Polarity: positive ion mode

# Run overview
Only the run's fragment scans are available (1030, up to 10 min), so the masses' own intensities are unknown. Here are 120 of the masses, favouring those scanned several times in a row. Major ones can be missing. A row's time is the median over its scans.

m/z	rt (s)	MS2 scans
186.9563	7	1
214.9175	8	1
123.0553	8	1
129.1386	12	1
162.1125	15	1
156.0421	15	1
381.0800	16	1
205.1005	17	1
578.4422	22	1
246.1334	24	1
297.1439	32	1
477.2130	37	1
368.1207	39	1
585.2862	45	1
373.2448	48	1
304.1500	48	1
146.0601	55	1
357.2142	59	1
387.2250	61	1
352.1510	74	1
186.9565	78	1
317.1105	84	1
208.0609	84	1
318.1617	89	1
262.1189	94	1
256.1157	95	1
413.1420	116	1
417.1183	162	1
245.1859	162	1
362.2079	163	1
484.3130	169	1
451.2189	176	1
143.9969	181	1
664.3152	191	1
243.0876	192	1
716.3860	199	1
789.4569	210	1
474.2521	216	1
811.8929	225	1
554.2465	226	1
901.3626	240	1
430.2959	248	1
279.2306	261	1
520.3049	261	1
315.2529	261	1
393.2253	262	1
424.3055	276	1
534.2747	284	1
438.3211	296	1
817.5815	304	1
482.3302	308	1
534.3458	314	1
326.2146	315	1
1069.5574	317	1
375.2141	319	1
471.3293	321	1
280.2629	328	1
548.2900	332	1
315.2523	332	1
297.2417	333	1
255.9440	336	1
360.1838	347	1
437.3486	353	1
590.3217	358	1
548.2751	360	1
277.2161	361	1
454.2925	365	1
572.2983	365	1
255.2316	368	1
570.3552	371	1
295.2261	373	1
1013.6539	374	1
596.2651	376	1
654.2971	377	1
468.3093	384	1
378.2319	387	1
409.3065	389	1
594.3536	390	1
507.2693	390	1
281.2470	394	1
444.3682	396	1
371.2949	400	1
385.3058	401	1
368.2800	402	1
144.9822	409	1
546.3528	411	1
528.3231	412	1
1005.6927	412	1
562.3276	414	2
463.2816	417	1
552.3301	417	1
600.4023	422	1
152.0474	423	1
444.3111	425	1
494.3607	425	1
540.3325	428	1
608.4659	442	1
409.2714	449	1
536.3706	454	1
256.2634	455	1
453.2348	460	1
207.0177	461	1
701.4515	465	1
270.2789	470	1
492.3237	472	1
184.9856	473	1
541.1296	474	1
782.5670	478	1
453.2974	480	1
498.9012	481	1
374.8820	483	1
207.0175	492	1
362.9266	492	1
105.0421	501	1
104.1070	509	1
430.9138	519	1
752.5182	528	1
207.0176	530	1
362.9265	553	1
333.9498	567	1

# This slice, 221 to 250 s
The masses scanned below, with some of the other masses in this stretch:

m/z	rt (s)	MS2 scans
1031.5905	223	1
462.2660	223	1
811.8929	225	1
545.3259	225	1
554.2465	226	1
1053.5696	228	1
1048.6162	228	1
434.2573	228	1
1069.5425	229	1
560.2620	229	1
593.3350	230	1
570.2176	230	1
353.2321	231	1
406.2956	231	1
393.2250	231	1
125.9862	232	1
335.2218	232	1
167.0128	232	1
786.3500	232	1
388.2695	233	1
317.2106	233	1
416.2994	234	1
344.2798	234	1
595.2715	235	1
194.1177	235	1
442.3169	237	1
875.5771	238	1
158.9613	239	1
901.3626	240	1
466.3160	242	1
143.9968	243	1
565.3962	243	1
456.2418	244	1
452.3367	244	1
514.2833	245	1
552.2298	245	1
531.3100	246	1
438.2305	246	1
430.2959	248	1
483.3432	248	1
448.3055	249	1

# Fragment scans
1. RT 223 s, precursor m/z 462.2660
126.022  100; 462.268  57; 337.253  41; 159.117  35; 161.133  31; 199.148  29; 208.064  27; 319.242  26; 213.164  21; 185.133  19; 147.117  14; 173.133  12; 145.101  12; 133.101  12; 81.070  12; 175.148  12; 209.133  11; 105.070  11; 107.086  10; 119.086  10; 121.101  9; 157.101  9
Best ion formula, uncertain: C26H40NO4S+. (p = 0.64).
Peak formulas, by exact mass: 462.268: C26H40NO4S+ precursor | 337.253: C24H33O+ | 319.242: C24H31+ | 213.164: C16H21+ | 209.133: C16H17+ | 208.064: C7H14NO4S+ | 199.148: C15H19+ | 185.133: C14H17+ | 175.148: C13H19+ | 173.133: C13H17+ | 161.133: C12H17+ | 159.117: C12H15+ | 157.101: C12H13+ | 147.117: C11H15+ | 145.101: C11H13+ | 133.101: C10H13+ | 126.022: C2H8NO3S+ | 121.101: C9H13+ | 119.086: C9H11+ | 107.086: C8H11+ | 105.070: C8H9+ | 81.070: C6H9+

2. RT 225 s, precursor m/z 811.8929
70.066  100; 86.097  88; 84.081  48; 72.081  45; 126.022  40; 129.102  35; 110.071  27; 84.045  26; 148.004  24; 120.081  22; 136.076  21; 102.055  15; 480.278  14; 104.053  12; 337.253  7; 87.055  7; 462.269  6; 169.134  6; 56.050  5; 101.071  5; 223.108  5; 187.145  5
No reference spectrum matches. Formula: undetermined. Fragments with one fitting formula: 169.134 C9H17N2O+, 136.076 C8H10NO+, 129.102 C6H13N2O+, 120.081 C8H10N+, 110.071 C5H8N3+, 102.055 C4H8NO2+, 101.071 C4H9N2O+, 87.055 C3H7N2O+, 86.097 C5H12N+, 84.081 C5H10N+, 84.045 C4H6NO+, 72.081 C4H10N+, 70.066 C4H8N+, 56.050 C3H6N+. Often a marker: 136.076 (tyrosine immonium), 120.081 (phenylalanine immonium), 110.071 (histidine immonium); isomers are possible.

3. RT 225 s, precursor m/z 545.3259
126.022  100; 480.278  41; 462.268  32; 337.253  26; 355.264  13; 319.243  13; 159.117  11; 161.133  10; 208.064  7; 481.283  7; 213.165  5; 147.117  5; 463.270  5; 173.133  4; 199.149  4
Best ion formula, uncertain: C27H49N2O7S+. (p = 0.55).
Peak formulas, by exact mass: 480.278: C26H42NO5S+ | 462.268: C26H40NO4S+ | 355.264: C24H35O2+ | 213.165: C16H21+ | 208.064: C7H14NO4S+ | 199.149: C15H19+ | 173.133: C13H17+ | 161.133: C12H17+ | 159.117: C12H15+ | 147.117: C11H15+ | 126.022: C2H8NO3S+

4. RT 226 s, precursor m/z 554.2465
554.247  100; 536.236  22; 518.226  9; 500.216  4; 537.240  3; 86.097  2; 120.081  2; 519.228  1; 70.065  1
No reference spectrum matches. Ranked ion formulas (unconfirmed): C23H40NO14+, score 0.64; C27H37N3NaO8+, score 0.11. The first would be C23H39NO14 as [M+H]+. Under C23H40NO14+: fragments: 536.236 C23H38NO13+, 518.226 C23H36NO12+, 120.081 C8H10N+, 86.097 C5H12N+, 70.065 C4H8N+. Neutral losses: H2O to 536.236, 2 H2O to 518.226, 3 H2O to 500.216.

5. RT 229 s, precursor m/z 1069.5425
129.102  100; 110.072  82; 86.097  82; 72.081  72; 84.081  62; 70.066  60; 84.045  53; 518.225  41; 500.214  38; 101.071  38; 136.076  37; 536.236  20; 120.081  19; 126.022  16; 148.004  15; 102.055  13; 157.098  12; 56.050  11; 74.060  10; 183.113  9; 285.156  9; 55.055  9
Best ion formula, uncertain: C52H90KN2O14S2+. This ion alone may not settle the call. (p = 0.64).
Peak formulas, by exact mass: 285.156: C11H25O8+ | 183.113: C9H15N2O2+ | 157.098: C7H13N2O2+ | 148.004: C5H5KN2O+• | 136.076: C8H10NO+ | 129.102: C6H13N2O+ | 126.022: C2H8NO3S+ | 120.081: C8H10N+ | 102.055: C4H8NO2+ | 101.071: C4H9N2O+ | 86.097: C5H12N+ | 84.081: C5H10N+ | 84.045: C4H6NO+ | 74.060: C3H8NO+ | 72.081: C4H10N+ | 70.066: C4H8N+ | 56.050: C3H6N+ | 55.055: C4H7+

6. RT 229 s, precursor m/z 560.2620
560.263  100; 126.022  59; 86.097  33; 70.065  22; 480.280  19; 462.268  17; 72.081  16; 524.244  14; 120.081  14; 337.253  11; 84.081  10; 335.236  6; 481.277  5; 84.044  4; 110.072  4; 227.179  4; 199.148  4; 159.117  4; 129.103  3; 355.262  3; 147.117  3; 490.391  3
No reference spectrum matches. Formula: undetermined. Fragments with one fitting formula: 159.117 C12H15+, 147.117 C11H15+, 129.103 C6H13N2O+, 120.081 C8H10N+, 110.072 C5H8N3+, 86.097 C5H12N+, 84.081 C5H10N+, 84.044 C4H6NO+, 72.081 C4H10N+, 70.065 C4H8N+. Often a marker: 120.081 (phenylalanine immonium), 84.081 (lysine or pipecolate immonium), 70.065 (proline immonium); isomers are possible.

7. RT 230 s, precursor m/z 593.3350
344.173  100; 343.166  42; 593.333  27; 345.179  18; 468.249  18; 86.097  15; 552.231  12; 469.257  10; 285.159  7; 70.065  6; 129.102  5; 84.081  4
Likely formula C33H44N4O6 ([M+H]+, ion C33H45N4O6+). (p = 0.73). Likely class: Tetrapyrroles and derivatives.
Peak formulas, by exact mass: 593.333: C33H45N4O6+ precursor | 468.249: C26H34N3O5+ | 344.173: C19H24N2O4+• | 343.166: C19H23N2O4+ | 285.159: C17H21N2O2+ | 129.102: C6H13N2O+ | 86.097: C5H12N+ | 84.081: C5H10N+ | 70.065: C4H8N+
Structure candidates for C33H44N4O6 [M+H]+, most likely first: CCC1=C(C)C(Cc2[nH]c(C=C3N=C(CC4NC(=O)C(C)C4CC)C(C)=C3CCC(=O)O)c(CCC(=O)O)c2C)NC1=O (in silico): 16% | not listed: 84%

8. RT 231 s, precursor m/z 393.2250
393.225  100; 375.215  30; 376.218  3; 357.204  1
Tentatively 6-keto-PGF1a, CCCCCC(O)C=CC1C(O)CC(O)C1CC(=O)CCCCC(=O)O (C20H34O6, [M+Na]+). (p = 0.65). Likely class: Fatty Acyls.
Peak formulas, by exact mass: 393.225: C20H34NaO6+ precursor | 375.215: C20H32NaO5+ (H2O lost)
Structure candidates for C20H34O6 [M+Na]+, most likely first: 6-keto-PGF1a, CCCCCC(O)C=CC1C(O)CC(O)C1CC(=O)CCCCC(=O)O: 65% | TXB2, CCCCCC(O)C=CC1OC(O)CC(O)C1CC=CCCCC(=O)O: 12% | 19R-Hydroxy-PGE1, CC(O)CCCC(O)C=CC1C(O)CC(=O)C1CCCCCCC(=O)O: 6% | not listed: 17%

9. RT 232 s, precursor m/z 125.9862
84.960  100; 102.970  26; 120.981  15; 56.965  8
Reads as calcium adduct ion (CaC3H4NO2+). (p = 0.65)

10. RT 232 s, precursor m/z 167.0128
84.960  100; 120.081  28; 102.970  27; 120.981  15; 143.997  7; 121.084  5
Reads as calcium adduct ion (CaC5H7N2O2+). (p = 0.86)

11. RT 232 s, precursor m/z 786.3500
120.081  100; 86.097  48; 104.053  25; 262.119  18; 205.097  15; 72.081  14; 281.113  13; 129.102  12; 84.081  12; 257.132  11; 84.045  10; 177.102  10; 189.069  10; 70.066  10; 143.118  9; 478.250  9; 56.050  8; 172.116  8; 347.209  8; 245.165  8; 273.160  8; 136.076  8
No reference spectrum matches. Formula: undetermined. Fragments with one fitting formula: 143.118 C7H15N2O+, 136.076 C8H10NO+, 129.102 C6H13N2O+, 120.081 C8H10N+, 86.097 C5H12N+, 84.081 C5H10N+, 84.045 C4H6NO+, 72.081 C4H10N+, 70.066 C4H8N+, 56.050 C3H6N+. Often a marker: 120.081 (phenylalanine immonium), 86.097 (leucine or isoleucine immonium); isomers are possible.

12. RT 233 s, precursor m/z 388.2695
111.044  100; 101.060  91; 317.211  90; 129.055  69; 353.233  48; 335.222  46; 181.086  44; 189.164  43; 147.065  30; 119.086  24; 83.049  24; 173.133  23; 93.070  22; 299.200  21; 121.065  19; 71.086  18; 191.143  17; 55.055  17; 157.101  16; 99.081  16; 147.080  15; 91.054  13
Elutes with scan 8, and the two masses fit one molecule, C20H34O6, as [M+Na]+ there and [M+NH4]+ here. Tentatively 6-keto-PGF1a, CCCCCC(O)C=CC1C(O)CC(O)C1CC(=O)CCCCC(=O)O (C20H34O6, [M+NH4]+). (p = 0.60).
Peak formulas, by exact mass: 353.233: C20H33O5+ (H2O + NH3 lost) | 335.222: C20H31O4+ (2 H2O + NH3 lost) | 317.211: C20H29O3+ | 299.200: C20H27O2+ | 191.143: C13H19O+ | 189.164: C14H21+ | 181.086: C10H13O3+ | 173.133: C13H17+ | 157.101: C12H13+ | 147.080: C10H11O+ | 147.065: C6H11O4+ | 129.055: C6H9O3+ | 121.065: C8H9O+ | 119.086: C9H11+ | 111.044: C6H7O2+ | 101.060: C5H9O2+ | 99.081: C6H11O+ | 93.070: C7H9+ | 91.054: C7H7+ | 83.049: C5H7O+ | 71.086: C5H11+ | 55.055: C4H7+
Structure candidates for C20H34O6 [M+NH4]+, most likely first: 6-keto-PGF1a, CCCCCC(O)C=CC1C(O)CC(O)C1CC(=O)CCCCC(=O)O: 60% | CCCCCC(O)C=CC1C(O)CC2OC(C(O)CCCC(=O)O)CC21: 5% | CCCCCC=CCC(O)C=CC(O)C1CC(O)C(CCCC(=O)O)O1: 4% | not listed: 31%

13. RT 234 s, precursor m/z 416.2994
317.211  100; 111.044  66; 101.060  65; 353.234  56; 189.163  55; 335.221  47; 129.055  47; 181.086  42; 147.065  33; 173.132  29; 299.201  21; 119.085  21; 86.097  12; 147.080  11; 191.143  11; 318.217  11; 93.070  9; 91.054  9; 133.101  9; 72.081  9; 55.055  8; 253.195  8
Likely formula C22H38O6 ([M+NH4]+, ion C22H42NO6+). (p = 0.81).
Peak formulas, by exact mass: 353.234: C20H33O5+ | 335.221: C20H31O4+ | 317.211: C20H29O3+ | 299.201: C20H27O2+ | 253.195: C19H25+ | 191.143: C13H19O+ | 189.163: C14H21+ | 181.086: C10H13O3+ | 173.132: C13H17+ | 147.080: C10H11O+ | 147.065: C6H11O4+ | 133.101: C10H13+ | 129.055: C6H9O3+ | 119.085: C9H11+ | 111.044: C6H7O2+ | 101.060: C5H9O2+ | 93.070: C7H9+ | 91.054: C7H7+ | 55.055: C4H7+

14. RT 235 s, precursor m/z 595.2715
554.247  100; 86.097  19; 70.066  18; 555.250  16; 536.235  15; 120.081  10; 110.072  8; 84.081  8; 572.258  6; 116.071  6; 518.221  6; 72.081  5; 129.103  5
Best ion formula, uncertain: C26H47N2O9S2+. This ion alone may not settle the call. (p = 0.88).
Peak formulas, by exact mass: 554.247: C24H44NO9S2+ (C2H3N lost) | 536.235: C24H42NO8S2+ (C2H5NO lost) | 129.103: C6H13N2O+ | 120.081: C8H10N+ | 116.071: C5H10NO2+ | 86.097: C5H12N+ | 84.081: C5H10N+ | 72.081: C4H10N+ | 70.066: C4H8N+

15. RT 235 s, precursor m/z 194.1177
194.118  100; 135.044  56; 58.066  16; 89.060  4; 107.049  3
Tentatively (4-carboxyphenyl)methyl-trimethylazanium, C[N+](C)(C)Cc1ccc(C(=O)O)cc1 (C11H16NO2, [M]+). (p = 0.58).
Peak formulas, by exact mass: 194.118: C11H16NO2+ precursor | 135.044: C8H7O2+ (C3H9N lost) | 107.049: C7H7O+ (C4H9NO lost) | 58.066: C3H8N+
Structure candidates for C11H16NO2 [M]+, most likely first: (4-carboxyphenyl)methyl-trimethylazanium, C[N+](C)(C)Cc1ccc(C(=O)O)cc1: 58% | (3-carboxyphenyl)methyl-trimethylazanium, C[N+](C)(C)Cc1cccc(C(=O)O)c1: 6% | not listed: 36%

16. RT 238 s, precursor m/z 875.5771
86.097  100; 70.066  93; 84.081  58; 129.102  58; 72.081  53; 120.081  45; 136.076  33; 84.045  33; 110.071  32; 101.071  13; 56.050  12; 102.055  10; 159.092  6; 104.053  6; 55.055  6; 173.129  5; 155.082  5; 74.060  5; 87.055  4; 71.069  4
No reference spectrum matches. Formula: undetermined. Fragments with one fitting formula: 173.129 C8H17N2O2+, 159.092 C10H11N2+, 136.076 C8H10NO+, 129.102 C6H13N2O+, 120.081 C8H10N+, 110.071 C5H8N3+, 102.055 C4H8NO2+, 101.071 C4H9N2O+, 86.097 C5H12N+, 84.081 C5H10N+, 84.045 C4H6NO+, 72.081 C4H10N+, 70.066 C4H8N+, 56.050 C3H6N+, 55.055 C4H7+. Often a marker: 136.076 (tyrosine immonium), 120.081 (phenylalanine immonium), 110.071 (histidine immonium); isomers are possible.

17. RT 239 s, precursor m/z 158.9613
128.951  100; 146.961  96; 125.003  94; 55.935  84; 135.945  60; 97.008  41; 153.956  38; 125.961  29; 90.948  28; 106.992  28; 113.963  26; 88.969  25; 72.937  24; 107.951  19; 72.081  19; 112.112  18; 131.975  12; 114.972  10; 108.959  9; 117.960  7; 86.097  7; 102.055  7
Likely salt cluster ion. (p = 0.80)

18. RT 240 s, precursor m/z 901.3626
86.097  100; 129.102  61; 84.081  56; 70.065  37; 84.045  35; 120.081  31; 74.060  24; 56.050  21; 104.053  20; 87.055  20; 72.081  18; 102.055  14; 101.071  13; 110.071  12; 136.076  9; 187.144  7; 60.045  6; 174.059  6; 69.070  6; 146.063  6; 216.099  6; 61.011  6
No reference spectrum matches. Formula: undetermined. Fragments with one fitting formula: 136.076 C8H10NO+, 129.102 C6H13N2O+, 120.081 C8H10N+, 110.071 C5H8N3+, 102.055 C4H8NO2+, 101.071 C4H9N2O+, 87.055 C3H7N2O+, 86.097 C5H12N+, 84.081 C5H10N+, 84.045 C4H6NO+, 74.060 C3H8NO+, 72.081 C4H10N+, 70.065 C4H8N+, 69.070 C5H9+, 60.045 C2H6NO+, 56.050 C3H6N+. Often a marker: 120.081 (phenylalanine immonium), 86.097 (leucine or isoleucine immonium), 84.081 (lysine or pipecolate immonium); isomers are possible.

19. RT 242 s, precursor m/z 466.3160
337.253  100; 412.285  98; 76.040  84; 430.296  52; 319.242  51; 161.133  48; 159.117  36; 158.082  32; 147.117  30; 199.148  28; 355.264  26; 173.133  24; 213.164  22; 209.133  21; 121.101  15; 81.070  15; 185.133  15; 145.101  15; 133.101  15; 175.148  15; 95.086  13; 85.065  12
Tentatively glycohyocholic acid, CC(CCC(=O)NCC(=O)O)C1CCC2C3C(O)C(O)C4CC(O)CCC4(C)C3CCC12C (C26H43NO6, [M+H]+). (p = 0.68). Likely class: Steroids and steroid derivatives.
Peak formulas, by exact mass: 430.296: C26H40NO4+ (2 H2O lost) | 412.285: C26H38NO3+ (3 H2O lost) | 355.264: C24H35O2+ | 337.253: C24H33O+ | 319.242: C24H31+ | 213.164: C16H21+ | 209.133: C16H17+ | 199.148: C15H19+ | 185.133: C14H17+ | 175.148: C13H19+ | 173.133: C13H17+ | 161.133: C12H17+ | 159.117: C12H15+ | 158.082: C7H12NO3+ | 147.117: C11H15+ | 145.101: C11H13+ | 133.101: C10H13+ | 121.101: C9H13+ | 95.086: C7H11+ | 85.065: C5H9O+ | 81.070: C6H9+ | 76.040: C2H6NO2+
Structure candidates for C26H43NO6 [M+H]+, most likely first: glycohyocholic acid, CC(CCC(=O)NCC(=O)O)C1CCC2C3C(O)C(O)C4CC(O)CCC4(C)C3CCC12C: 68% | not listed: 32%

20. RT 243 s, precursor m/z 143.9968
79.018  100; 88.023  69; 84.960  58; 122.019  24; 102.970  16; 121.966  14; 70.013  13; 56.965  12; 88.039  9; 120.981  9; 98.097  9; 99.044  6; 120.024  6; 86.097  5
Likely inorganic or metal-containing ion. A better scan would help confirm this. (p = 0.78)

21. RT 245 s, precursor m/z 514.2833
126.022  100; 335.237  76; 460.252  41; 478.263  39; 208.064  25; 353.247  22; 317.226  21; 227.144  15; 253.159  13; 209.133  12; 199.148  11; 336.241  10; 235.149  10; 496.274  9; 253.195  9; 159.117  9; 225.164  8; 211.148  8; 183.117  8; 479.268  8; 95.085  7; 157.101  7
Tentatively 7-oxo-taurodeoxycholate, CC(CCC(=O)NCCS(=O)(=O)O)C1CCC2C3C(=O)CC4CC(O)CCC4(C)C3CC(O)C12C (C26H43NO7S, [M+H]+). (p = 0.54). Likely class: Steroids and steroid derivatives.
Peak formulas, by exact mass: 496.274: C26H42NO6S+ (H2O lost) | 478.263: C26H40NO5S+ (2 H2O lost) | 460.252: C26H38NO4S+ (3 H2O lost) | 353.247: C24H33O2+ | 335.237: C24H31O+ | 317.226: C24H29+ | 253.195: C19H25+ | 253.159: C18H21O+ | 235.149: C18H19+ | 227.144: C16H19O+ | 225.164: C17H21+ | 211.148: C16H19+ | 209.133: C16H17+ | 208.064: C7H14NO4S+ | 199.148: C15H19+ | 183.117: C14H15+ | 159.117: C12H15+ | 157.101: C12H13+ | 126.022: C2H8NO3S+ | 95.085: C7H11+
Structure candidates for C26H43NO7S [M+H]+, most likely first: 7-oxo-taurodeoxycholate, CC(CCC(=O)NCCS(=O)(=O)O)C1CCC2C3C(=O)CC4CC(O)CCC4(C)C3CC(O)C12C: 54% | not listed: 46%

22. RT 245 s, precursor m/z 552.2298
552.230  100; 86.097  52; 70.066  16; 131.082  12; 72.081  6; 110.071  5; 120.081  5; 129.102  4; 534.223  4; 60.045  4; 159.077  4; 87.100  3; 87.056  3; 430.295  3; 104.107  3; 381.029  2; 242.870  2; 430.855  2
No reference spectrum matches. Ranked ion formulas (unconfirmed): C24H34N5O10+, score 0.22. Fragments with one fitting formula: 159.077 C6H11N2O3+, 131.082 C5H11N2O2+, 129.102 C6H13N2O+, 120.081 C8H10N+, 110.071 C5H8N3+, 87.056 C3H7N2O+, 86.097 C5H12N+, 72.081 C4H10N+, 70.066 C4H8N+, 60.045 C2H6NO+. Often a marker: 86.097 (leucine or isoleucine immonium), 70.066 (proline immonium); isomers are possible.

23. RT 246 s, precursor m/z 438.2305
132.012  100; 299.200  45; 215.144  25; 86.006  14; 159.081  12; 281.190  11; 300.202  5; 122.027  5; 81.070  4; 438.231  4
Likely formula C23H35NO5S ([M+H]+, ion C23H36NO5S+). (p = 0.87).
Peak formulas, by exact mass: 438.231: C23H36NO5S+ precursor | 299.200: C20H27O2+ | 281.190: C20H25O+ | 215.144: C15H19O+ | 159.081: C11H11O+ | 132.012: C4H6NO2S+ | 122.027: C3H8NO2S+ | 86.006: C3H4NS+ | 81.070: C6H9+

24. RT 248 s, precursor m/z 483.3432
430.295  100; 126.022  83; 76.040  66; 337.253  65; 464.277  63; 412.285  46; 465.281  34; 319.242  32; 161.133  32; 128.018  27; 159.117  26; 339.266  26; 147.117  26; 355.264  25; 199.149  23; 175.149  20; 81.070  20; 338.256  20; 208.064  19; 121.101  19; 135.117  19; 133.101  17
Likely formula C26H43NO6 ([M+NH4]+, ion C26H47N2O6+). (p = 0.91). Likely class: Steroids and steroid derivatives.
Peak formulas, by exact mass: 430.295: C26H40NO4+ (2 H2O + NH3 lost) | 412.285: C26H38NO3+ | 355.264: C24H35O2+ | 339.266: C19H35N2O3+ | 337.253: C24H33O+ | 319.242: C24H31+ | 199.149: C15H19+ | 175.149: C13H19+ | 161.133: C12H17+ | 159.117: C12H15+ | 147.117: C11H15+ | 135.117: C10H15+ | 133.101: C10H13+ | 121.101: C9H13+ | 81.070: C6H9+ | 76.040: C2H6NO2+
Structure candidates for C26H43NO6 [M+NH4]+, most likely first: glycohyocholic acid, CC(CCC(=O)NCC(=O)O)C1CCC2C3C(O)C(O)C4CC(O)CCC4(C)C3CCC12C: 15% | CC(CCC(=O)NCC(=O)O)C1CCC2C3(O)CCC4CC(O)CCC4(C)C3CC(O)C12C: 7% | glycocholic acid, CC(CCC(=O)NCC(=O)O)C1CCC2C3C(O)CC4CC(O)CCC4(C)C3CC(O)C12C: 6% | CC(CCC(=O)NCC(=O)O)C1CCC2C3CC(O)C4CC(O)CCC4(C)C3CC(O)C12C: 4% | not listed: 68%

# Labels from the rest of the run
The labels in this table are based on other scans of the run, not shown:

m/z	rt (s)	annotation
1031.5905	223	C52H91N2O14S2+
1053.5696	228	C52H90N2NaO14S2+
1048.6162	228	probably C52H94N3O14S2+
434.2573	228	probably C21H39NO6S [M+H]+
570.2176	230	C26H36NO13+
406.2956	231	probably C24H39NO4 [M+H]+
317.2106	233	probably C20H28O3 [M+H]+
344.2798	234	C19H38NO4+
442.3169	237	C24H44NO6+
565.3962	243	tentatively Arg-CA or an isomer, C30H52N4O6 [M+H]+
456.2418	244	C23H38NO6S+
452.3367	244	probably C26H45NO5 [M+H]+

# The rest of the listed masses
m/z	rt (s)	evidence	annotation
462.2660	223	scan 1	tentatively C26H40NO4S+
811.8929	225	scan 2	unknown
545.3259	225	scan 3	tentatively C27H49N2O7S+
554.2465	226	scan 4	unknown
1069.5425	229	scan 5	tentatively C52H90KN2O14S2+
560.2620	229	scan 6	unknown
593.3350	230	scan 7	probably C33H44N4O6 [M+H]+
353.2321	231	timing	probably [M+H-H2O]+ of the molecule that gives 388.2695 (tentatively 6-keto-PGF1a)
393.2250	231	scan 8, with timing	probably [M+Na]+ of the molecule that gives 388.2695 (tentatively 6-keto-PGF1a)
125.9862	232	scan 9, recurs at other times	probably a calcium adduct ion (perhaps background, or a peak's tail)
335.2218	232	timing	probably [M+H-2H2O]+ of the molecule that gives 388.2695 (tentatively 6-keto-PGF1a)
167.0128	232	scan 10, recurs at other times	probably a calcium adduct ion (perhaps background, or a peak's tail)
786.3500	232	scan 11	unknown
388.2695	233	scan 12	tentatively 6-keto-PGF1a, C20H34O6 [M+NH4]+
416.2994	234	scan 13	probably C22H38O6 [M+NH4]+
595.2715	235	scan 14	tentatively C26H47N2O9S2+
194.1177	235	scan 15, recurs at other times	tentatively (4-carboxyphenyl)methyl-trimethylazanium, C11H16NO2 [M]+, usually a lab contaminant (perhaps background, or a peak's tail)
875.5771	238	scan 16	unknown
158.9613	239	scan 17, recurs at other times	probably a salt cluster ion (perhaps background, or a peak's tail)
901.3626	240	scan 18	unknown
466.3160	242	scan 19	tentatively glycohyocholic acid, C26H43NO6 [M+H]+
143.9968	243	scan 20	probably an inorganic or metal-containing ion
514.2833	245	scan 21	tentatively 7-oxo-taurodeoxycholate, C26H43NO7S [M+H]+
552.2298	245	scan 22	unknown
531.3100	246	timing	probably [M+NH4]+ of the molecule that gives 514.2833 (tentatively 7-oxo-taurodeoxycholate)
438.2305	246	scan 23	probably C23H35NO5S [M+H]+
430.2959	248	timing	probably [M+H-2H2O]+ of the molecule that gives 483.3432 (C26H43NO6)
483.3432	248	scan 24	probably C26H43NO6 [M+NH4]+
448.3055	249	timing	probably [M+H-H2O]+ of the molecule that gives 483.3432 (C26H43NO6)

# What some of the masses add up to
- At 233 s, 4 masses probably come from one molecule, tentatively 6-keto-PGF1a (C20H34O6): 388.2695 [M+NH4]+, 393.2250 [M+Na]+, 353.2321 [M+H-H2O]+ and 335.2218 [M+H-2H2O]+.
- At 245 s, 2 masses probably come from one molecule, tentatively 7-oxo-taurodeoxycholate (C26H43NO7S): 514.2833 [M+H]+ and 531.3100 [M+NH4]+.
- At 248 s, 3 masses probably come from one molecule, C26H43NO6: 483.3432 [M+NH4]+, 448.3055 [M+H-H2O]+ and 430.2959 [M+H-2H2O]+.